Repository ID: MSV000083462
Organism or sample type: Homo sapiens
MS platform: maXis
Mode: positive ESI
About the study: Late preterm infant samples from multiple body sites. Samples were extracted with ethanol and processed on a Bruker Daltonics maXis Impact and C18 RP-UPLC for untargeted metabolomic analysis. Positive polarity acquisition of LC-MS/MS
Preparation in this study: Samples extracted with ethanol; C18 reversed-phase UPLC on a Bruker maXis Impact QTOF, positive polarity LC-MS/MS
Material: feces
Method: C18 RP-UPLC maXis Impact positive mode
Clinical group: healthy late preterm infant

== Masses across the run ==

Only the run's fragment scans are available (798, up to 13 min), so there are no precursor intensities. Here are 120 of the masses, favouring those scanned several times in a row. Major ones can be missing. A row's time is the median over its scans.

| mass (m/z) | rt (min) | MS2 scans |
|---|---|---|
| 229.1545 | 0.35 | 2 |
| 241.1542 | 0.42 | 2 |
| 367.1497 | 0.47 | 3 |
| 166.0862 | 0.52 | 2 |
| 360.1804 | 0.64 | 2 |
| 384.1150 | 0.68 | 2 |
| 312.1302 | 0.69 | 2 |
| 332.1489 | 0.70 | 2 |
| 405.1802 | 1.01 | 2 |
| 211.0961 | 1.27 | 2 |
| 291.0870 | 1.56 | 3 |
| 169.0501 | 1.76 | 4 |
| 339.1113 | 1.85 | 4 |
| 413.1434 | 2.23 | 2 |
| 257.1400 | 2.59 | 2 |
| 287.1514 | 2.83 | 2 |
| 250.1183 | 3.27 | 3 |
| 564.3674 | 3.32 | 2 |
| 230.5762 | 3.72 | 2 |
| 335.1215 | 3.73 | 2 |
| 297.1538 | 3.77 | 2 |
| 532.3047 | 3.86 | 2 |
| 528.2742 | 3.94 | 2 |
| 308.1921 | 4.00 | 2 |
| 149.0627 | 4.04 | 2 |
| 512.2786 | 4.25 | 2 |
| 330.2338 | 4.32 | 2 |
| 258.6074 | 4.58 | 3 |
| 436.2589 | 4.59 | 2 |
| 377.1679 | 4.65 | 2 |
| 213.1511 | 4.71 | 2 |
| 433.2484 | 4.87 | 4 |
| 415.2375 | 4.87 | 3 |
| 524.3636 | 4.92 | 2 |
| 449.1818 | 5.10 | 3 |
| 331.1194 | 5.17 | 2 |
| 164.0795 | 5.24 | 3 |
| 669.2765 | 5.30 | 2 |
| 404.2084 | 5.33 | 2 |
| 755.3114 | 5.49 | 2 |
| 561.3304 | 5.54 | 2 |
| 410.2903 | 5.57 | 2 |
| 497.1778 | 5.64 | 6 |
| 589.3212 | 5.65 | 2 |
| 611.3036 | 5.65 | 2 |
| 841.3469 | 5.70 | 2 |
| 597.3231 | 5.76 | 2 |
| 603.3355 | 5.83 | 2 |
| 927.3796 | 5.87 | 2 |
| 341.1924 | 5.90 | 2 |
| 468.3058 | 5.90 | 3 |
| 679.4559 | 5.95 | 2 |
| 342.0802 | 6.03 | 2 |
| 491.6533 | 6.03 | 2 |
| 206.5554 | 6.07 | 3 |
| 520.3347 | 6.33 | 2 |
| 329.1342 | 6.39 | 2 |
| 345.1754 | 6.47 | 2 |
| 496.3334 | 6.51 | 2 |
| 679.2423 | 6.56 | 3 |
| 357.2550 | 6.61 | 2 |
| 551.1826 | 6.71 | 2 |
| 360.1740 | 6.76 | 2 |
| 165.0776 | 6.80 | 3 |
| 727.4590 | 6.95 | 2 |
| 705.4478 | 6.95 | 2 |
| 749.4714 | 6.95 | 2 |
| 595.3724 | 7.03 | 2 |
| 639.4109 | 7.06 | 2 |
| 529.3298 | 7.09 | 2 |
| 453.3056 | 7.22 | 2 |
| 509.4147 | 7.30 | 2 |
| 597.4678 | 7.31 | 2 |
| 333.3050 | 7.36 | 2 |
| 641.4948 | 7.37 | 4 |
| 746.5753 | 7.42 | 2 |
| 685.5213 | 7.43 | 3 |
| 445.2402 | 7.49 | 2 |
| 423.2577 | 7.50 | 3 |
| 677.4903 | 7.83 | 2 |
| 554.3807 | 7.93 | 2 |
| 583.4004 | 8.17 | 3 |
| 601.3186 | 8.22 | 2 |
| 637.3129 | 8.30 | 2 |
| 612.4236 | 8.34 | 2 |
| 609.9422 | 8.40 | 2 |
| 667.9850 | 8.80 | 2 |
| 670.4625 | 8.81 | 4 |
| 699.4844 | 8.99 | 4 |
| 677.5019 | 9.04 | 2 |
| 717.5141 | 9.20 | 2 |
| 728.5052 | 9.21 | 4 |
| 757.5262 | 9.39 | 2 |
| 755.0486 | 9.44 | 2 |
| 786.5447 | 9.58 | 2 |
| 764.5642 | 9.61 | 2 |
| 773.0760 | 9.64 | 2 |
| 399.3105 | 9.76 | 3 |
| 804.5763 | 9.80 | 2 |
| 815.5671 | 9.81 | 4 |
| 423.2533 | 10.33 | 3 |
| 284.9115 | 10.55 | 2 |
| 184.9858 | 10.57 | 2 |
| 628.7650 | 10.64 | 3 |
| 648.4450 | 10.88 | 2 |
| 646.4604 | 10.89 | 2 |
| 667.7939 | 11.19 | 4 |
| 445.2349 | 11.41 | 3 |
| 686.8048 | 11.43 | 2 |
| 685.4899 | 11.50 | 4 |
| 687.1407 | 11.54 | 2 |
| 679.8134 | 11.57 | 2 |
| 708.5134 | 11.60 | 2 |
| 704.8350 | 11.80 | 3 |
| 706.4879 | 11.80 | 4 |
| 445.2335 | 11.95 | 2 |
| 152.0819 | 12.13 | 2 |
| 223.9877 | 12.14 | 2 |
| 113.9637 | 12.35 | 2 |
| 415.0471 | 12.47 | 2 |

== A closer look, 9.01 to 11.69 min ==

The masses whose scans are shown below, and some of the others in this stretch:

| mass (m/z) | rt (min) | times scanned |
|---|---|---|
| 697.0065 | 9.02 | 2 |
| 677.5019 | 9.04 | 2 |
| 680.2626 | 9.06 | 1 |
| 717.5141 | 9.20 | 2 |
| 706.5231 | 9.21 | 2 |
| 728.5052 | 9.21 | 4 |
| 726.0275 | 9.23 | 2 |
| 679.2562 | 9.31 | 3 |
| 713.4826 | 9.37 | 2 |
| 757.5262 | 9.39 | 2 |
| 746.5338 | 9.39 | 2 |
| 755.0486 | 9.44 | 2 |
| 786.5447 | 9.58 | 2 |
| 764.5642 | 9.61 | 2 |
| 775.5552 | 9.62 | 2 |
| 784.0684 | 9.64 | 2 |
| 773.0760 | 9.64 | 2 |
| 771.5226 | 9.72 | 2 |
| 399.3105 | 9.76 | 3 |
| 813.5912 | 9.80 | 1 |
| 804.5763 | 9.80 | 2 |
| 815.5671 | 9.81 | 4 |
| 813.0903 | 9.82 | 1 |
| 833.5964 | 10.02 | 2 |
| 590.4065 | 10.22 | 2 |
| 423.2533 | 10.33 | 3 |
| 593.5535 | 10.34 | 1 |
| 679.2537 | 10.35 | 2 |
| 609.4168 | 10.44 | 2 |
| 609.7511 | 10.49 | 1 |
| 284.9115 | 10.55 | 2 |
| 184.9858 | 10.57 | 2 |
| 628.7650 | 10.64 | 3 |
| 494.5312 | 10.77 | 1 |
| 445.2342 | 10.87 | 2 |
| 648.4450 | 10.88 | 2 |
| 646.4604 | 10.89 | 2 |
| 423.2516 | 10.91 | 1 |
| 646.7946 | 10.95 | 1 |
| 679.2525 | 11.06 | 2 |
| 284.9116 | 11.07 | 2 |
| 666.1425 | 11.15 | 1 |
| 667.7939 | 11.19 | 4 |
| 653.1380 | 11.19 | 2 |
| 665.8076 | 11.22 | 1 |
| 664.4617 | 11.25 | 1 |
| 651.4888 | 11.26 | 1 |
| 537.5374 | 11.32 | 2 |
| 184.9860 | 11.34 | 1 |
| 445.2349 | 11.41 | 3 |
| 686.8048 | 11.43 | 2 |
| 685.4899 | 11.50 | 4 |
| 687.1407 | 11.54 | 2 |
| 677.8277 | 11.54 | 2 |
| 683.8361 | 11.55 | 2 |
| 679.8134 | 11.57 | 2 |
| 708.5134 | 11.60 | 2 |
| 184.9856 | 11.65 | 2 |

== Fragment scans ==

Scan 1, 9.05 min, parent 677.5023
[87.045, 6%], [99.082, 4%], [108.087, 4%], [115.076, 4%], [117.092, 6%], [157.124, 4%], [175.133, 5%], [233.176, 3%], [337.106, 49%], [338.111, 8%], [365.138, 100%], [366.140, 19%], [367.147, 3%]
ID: Ion formula probably C37H70N2NaO7+.

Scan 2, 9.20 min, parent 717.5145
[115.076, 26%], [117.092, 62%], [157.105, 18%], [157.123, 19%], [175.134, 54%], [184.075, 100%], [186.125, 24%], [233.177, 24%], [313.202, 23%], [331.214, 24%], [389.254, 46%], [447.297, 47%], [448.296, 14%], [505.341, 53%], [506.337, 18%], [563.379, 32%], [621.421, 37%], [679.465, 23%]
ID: No confident match or formula.

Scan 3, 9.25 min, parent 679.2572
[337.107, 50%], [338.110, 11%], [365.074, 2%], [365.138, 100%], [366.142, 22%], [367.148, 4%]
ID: Formula candidates: C33H43O15+, score 0.16.

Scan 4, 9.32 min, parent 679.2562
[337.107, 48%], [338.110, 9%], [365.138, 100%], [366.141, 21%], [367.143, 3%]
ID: Formula candidates: C40H39O10+, score 0.19.

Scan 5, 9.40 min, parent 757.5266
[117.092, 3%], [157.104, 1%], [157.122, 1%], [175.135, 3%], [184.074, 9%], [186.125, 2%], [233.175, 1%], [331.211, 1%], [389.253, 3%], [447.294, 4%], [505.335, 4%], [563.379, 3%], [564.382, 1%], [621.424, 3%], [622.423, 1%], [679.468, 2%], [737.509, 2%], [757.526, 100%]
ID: Ion formula probably C42H75N2NaO6P+. This ion alone may not settle the call. (p = 0.89).
Peak assignments:
- 117.092 C6H13O2+
- 157.122 C9H17O2+
- 186.125 C11H17NNa+
- 757.526 C42H75N2NaO6P+ (precursor)

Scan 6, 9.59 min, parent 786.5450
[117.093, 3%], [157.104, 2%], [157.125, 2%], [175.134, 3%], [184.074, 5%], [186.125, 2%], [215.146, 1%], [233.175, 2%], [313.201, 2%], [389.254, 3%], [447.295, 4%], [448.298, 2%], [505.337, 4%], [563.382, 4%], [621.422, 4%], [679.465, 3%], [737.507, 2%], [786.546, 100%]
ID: Ion formula probably C44H78NNaO7P+. This ion alone may not settle the call. (p = 0.78).
Peak assignments:
- 117.093 C6H13O2+
- 175.134 C9H19O3+
- 186.125 C11H17NNa+
- 215.146 C15H19O+
- 233.175 C12H25O4+
- 786.546 C44H78NNaO7P+ (precursor)

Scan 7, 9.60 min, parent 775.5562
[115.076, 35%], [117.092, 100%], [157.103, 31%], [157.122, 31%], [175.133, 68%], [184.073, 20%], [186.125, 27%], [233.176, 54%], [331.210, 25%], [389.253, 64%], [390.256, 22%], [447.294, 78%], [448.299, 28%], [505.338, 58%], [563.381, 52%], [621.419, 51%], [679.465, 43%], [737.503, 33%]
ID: No annotation.

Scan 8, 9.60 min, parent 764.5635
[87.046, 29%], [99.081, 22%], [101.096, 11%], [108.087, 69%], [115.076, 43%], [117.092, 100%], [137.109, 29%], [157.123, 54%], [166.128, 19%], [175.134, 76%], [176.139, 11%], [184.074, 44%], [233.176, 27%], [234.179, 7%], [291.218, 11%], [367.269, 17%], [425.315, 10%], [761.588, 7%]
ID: A weak lead: PC O-36:6, C44H78NO7P, [M+H]+. A better scan would help confirm this. (p = 0.60).
Peak assignments:
- 87.046 C4H7O2+
- 99.081 C6H11O+
- 101.096 C6H13O+
- 115.076 C6H11O2+
- 117.092 C6H13O2+
- 157.123 C9H17O2+
- 175.134 C9H19O3+
- 233.176 C12H25O4+

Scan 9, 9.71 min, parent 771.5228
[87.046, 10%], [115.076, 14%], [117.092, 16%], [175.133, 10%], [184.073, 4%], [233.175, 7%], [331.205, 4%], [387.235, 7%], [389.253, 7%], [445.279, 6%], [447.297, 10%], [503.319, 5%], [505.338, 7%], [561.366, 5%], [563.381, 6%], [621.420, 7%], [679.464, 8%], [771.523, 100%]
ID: Ion formula probably C42H76O10P+. The call may need more than this one scan. (p = 0.51).
Peak assignments:
- 87.046 C4H7O2+
- 115.076 C6H11O2+
- 117.092 C6H13O2+
- 175.133 C9H19O3+
- 233.175 C12H25O4+
- 679.464 C35H68O10P+ (loss of C7H8)
- 771.523 C42H76O10P+ (precursor)

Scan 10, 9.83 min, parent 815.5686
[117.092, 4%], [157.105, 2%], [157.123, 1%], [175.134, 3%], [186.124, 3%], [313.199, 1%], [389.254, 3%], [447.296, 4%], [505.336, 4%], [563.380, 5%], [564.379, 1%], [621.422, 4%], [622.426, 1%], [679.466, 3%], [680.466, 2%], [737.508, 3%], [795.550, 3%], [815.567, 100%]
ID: Ion formula probably C46H81NaO8P+. This ion alone may not settle the call. (p = 0.73).
Peak assignments:
- 117.092 C6H13O2+
- 157.123 C9H17O2+
- 175.134 C9H19O3+
- 563.380 C31H57NaO5P+
- 737.508 C40H75NaO8P+ (loss of C6H6)
- 815.567 C46H81NaO8P+ (precursor)

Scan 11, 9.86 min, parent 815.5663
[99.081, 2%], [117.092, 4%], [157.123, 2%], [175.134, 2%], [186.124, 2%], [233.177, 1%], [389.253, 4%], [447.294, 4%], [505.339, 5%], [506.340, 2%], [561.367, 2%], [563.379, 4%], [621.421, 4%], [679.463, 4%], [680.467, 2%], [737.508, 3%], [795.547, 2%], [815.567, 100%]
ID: Ion formula probably C46H81NaO8P+. This ion alone may not settle the call. (p = 0.75).
Peak assignments:
- 99.081 C6H11O+
- 117.092 C6H13O2+
- 157.123 C9H17O2+
- 175.134 C9H19O3+
- 233.177 C12H25O4+
- 505.339 C28H51NaO4P+
- 737.508 C40H75NaO8P+ (loss of C6H6)
- 815.567 C46H81NaO8P+ (precursor)

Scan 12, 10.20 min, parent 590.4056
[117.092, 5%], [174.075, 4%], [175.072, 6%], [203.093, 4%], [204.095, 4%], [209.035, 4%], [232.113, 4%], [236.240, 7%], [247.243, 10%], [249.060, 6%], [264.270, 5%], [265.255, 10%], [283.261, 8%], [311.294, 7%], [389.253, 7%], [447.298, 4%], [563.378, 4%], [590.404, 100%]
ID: Formula candidates: C34H56NO7+, score 0.44.

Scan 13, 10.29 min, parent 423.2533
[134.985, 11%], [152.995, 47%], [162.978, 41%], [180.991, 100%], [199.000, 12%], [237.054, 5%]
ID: C20H40O7P+; most likely C20H39O7P as [M+H]+. No structure assigned. A better scan would help confirm this. (p = 0.85).
Peak assignments:
- 134.985 C3H4O4P+
- 152.995 C3H6O5P+
- 162.978 C4H4O5P+
- 180.991 C4H6O6P+
- 199.000 C4H8O7P+
- 237.054 C8H14O6P+ (loss of C12H26O)
Ranked candidates for C20H39O7P [M+H]+:
- dibutyl 2-dibutoxyphosphorylbutanedioate, CCCCOC(=O)CC(C(=O)OCCCC)P(=O)(OCCCC)OCCCC (0.30)
- (1,4-dioctoxy-1,4-dioxobutan-2-yl)phosphonic acid, CCCCCCCCOC(=O)CC(C(=O)OCCCCCCCC)P(=O)(O)O (0.11)
- something else (0.59)

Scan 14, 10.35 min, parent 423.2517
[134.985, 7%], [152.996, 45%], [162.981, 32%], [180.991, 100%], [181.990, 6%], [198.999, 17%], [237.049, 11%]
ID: C20H40O7P+; most likely C20H39O7P as [M+H]+. No structure assigned. A better scan would help confirm this. (p = 0.86).
Peak assignments:
- 134.985 C3H4O4P+
- 152.996 C3H6O5P+
- 162.981 C4H4O5P+
- 180.991 C4H6O6P+
- 198.999 C4H8O7P+
Ranked candidates for C20H39O7P [M+H]+:
- dibutyl 2-dibutoxyphosphorylbutanedioate, CCCCOC(=O)CC(C(=O)OCCCC)P(=O)(OCCCC)OCCCC (0.30)
- (1,4-dioctoxy-1,4-dioxobutan-2-yl)phosphonic acid, CCCCCCCCOC(=O)CC(C(=O)OCCCCCCCC)P(=O)(O)O (0.11)
- something else (0.59)

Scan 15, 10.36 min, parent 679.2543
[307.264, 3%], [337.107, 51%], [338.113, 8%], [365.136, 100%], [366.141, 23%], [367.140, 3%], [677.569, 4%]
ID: Formula candidates: C40H39O10+, score 0.18.

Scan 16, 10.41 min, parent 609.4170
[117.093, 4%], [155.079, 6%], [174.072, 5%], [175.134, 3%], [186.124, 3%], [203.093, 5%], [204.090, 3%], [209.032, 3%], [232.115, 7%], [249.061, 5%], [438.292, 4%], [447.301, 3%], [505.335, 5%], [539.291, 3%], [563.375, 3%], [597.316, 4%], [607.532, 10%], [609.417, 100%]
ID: Mass differences fit C2H6O to 563.375. Small ions: 117.093 C6H13O2+.

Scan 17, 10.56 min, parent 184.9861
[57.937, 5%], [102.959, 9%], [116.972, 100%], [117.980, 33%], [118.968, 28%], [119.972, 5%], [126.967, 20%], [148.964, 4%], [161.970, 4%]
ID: Likely inorganic or metal-containing ion. (p = 0.80)

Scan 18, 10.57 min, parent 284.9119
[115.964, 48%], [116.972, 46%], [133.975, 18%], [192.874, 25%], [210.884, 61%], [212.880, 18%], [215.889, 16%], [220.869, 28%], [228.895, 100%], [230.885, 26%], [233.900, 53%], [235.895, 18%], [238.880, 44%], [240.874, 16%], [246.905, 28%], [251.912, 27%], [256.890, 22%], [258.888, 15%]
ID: Likely inorganic or metal-containing ion. (p = 0.80)

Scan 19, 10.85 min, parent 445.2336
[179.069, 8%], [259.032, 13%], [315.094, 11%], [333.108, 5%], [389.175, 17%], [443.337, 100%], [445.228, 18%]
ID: The ion is C20H39NaO7P+. This ion alone may not settle the call. Some main peaks are unassigned, so the spectrum may be mixed.

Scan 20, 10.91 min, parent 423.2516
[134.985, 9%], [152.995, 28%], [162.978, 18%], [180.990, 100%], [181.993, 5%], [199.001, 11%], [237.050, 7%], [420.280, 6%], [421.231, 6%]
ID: Tentatively dibutyl 2-dibutoxyphosphorylbutanedioate, CCCCOC(=O)CC(C(=O)OCCCC)P(=O)(OCCCC)OCCCC (C20H39O7P, [M+H]+). A better scan would help confirm this. (p = 0.56).
Peak assignments:
- 134.985 C3H4O4P+
- 152.995 C3H6O5P+
- 162.978 C4H4O5P+
- 180.990 C4H6O6P+
- 237.050 C8H14O6P+ (loss of C12H26O)
Ranked candidates for C20H39O7P [M+H]+:
- dibutyl 2-dibutoxyphosphorylbutanedioate, CCCCOC(=O)CC(C(=O)OCCCC)P(=O)(OCCCC)OCCCC (0.56)
- something else (0.44)

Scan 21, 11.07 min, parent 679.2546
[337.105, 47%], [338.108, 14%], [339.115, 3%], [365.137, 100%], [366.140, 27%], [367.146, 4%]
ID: Formula candidates: C40H39O10+, score 0.15.

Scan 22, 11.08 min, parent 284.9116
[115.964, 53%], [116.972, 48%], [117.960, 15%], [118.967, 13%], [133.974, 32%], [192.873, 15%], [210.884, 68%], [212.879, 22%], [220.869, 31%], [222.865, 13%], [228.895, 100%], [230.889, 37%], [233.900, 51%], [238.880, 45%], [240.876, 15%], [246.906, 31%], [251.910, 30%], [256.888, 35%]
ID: Likely inorganic or metal-containing ion. (p = 0.80)

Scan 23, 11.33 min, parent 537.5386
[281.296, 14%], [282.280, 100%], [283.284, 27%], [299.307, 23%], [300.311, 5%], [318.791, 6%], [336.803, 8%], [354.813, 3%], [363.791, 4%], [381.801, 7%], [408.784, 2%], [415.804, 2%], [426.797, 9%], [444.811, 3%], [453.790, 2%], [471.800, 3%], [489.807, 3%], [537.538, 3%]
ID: Tentatively N-[2-(hexadecanoylamino)ethyl]hexadecanamide, CCCCCCCCCCCCCCCC(=O)NCCNC(=O)CCCCCCCCCCCCCCC or a related isomer (C34H68N2O2, [M+H]+). (p = 0.66). Class: Fatty Acyls.
Peak assignments:
- 281.296 C18H37N2+
- 282.280 C18H36NO+
- 299.307 C18H39N2O+
- 537.538 C34H69N2O2+ (precursor)

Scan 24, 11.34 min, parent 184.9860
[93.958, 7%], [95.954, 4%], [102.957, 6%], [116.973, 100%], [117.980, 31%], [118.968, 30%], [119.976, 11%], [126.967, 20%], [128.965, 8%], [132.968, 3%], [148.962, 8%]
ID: Likely inorganic or metal-containing ion. (p = 0.80)

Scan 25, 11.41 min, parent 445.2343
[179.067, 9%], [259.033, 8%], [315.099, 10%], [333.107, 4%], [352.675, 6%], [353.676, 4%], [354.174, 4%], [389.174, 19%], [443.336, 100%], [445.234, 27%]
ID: Ion formula probably C20H39NaO7P+. Some main peaks are unassigned, so the spectrum may be mixed.

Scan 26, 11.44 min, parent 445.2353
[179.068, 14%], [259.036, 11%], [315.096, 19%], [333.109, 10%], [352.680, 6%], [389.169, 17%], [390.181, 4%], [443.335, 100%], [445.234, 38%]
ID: Ion formula probably C20H39NaO7P+.

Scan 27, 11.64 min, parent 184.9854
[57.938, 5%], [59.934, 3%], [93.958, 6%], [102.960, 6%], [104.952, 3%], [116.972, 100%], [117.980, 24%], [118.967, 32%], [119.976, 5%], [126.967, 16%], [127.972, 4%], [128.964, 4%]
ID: Likely inorganic or metal-containing ion. (p = 0.80)

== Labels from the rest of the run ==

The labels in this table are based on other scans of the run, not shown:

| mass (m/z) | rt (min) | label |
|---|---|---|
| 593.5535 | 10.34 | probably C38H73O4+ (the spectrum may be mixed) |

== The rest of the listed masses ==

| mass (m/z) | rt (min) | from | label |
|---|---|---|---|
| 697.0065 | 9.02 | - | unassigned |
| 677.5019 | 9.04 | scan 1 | tentatively C37H70N2NaO7+ |
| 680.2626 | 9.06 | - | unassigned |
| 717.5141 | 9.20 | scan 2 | unassigned |
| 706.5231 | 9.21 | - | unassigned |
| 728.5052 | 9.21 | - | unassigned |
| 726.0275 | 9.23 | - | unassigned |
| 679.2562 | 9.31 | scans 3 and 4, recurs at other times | unassigned (perhaps background, or a peak's tail) |
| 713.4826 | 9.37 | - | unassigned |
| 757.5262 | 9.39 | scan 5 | tentatively C42H75N2NaO6P+ |
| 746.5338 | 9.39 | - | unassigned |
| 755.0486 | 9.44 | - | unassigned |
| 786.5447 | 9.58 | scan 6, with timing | probably [M+Na]+ of the molecule that gives 764.5642 (tentatively PC O-36:6) |
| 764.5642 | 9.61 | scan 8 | tentatively PC O-36:6, C44H78NO7P [M+H]+ |
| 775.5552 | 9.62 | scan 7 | unassigned |
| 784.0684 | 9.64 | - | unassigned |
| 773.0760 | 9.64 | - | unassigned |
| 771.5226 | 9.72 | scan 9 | tentatively C42H76O10P+ |
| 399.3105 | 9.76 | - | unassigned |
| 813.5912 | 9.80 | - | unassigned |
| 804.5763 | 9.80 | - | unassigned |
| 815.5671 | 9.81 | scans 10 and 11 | tentatively C46H81NaO8P+ |
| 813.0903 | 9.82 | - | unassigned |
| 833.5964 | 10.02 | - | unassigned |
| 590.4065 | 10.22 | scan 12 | unassigned |
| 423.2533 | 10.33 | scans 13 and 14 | probably C20H39O7P [M+H]+ |
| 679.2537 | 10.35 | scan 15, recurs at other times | unassigned (perhaps background, or a peak's tail) |
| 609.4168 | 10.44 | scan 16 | unassigned |
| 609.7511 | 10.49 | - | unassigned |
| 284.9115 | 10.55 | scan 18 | probably an inorganic or metal-containing ion |
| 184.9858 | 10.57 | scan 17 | probably an inorganic or metal-containing ion |
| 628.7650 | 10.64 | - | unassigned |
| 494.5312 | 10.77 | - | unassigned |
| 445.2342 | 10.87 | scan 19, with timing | probably [M+Na]+ of the molecule that gives 423.2516 (tentatively dibutyl 2-dibutoxyphosphorylbutanedioate), usually a lab contaminant |
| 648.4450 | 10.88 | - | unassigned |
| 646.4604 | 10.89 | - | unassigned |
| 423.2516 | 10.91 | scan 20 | tentatively dibutyl 2-dibutoxyphosphorylbutanedioate, C20H39O7P [M+H]+, usually a lab contaminant |
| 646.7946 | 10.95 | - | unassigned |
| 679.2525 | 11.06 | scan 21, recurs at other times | unassigned (perhaps background, or a peak's tail) |
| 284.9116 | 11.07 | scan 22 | probably an inorganic or metal-containing ion |
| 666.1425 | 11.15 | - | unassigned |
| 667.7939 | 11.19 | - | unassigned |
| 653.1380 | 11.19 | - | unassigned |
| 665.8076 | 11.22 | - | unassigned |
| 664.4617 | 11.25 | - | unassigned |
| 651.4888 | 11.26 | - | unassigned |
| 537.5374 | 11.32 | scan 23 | tentatively N-[2-(hexadecanoylamino)ethyl]hexadecanamide or an isomer, C34H68N2O2 [M+H]+, usually a lab contaminant |
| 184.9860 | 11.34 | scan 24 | probably an inorganic or metal-containing ion |
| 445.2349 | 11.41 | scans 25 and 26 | tentatively C20H39NaO7P+ (the spectrum may be mixed) |
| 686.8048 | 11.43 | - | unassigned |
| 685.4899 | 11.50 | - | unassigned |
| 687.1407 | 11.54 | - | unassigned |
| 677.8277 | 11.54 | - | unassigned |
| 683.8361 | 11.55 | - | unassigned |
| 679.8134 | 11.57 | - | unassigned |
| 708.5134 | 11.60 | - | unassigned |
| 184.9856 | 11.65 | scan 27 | probably an inorganic or metal-containing ion |

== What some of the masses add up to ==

- At 9.61 min, 2 masses probably come from one molecule, tentatively PC O-36:6 (C44H78NO7P): 764.5642 [M+H]+ and 786.5447 [M+Na]+.
- At 10.91 min, 2 masses probably come from one molecule, tentatively dibutyl 2-dibutoxyphosphorylbutanedioate (C20H39O7P), usually a lab contaminant: 423.2516 [M+H]+ and 445.2342 [M+Na]+.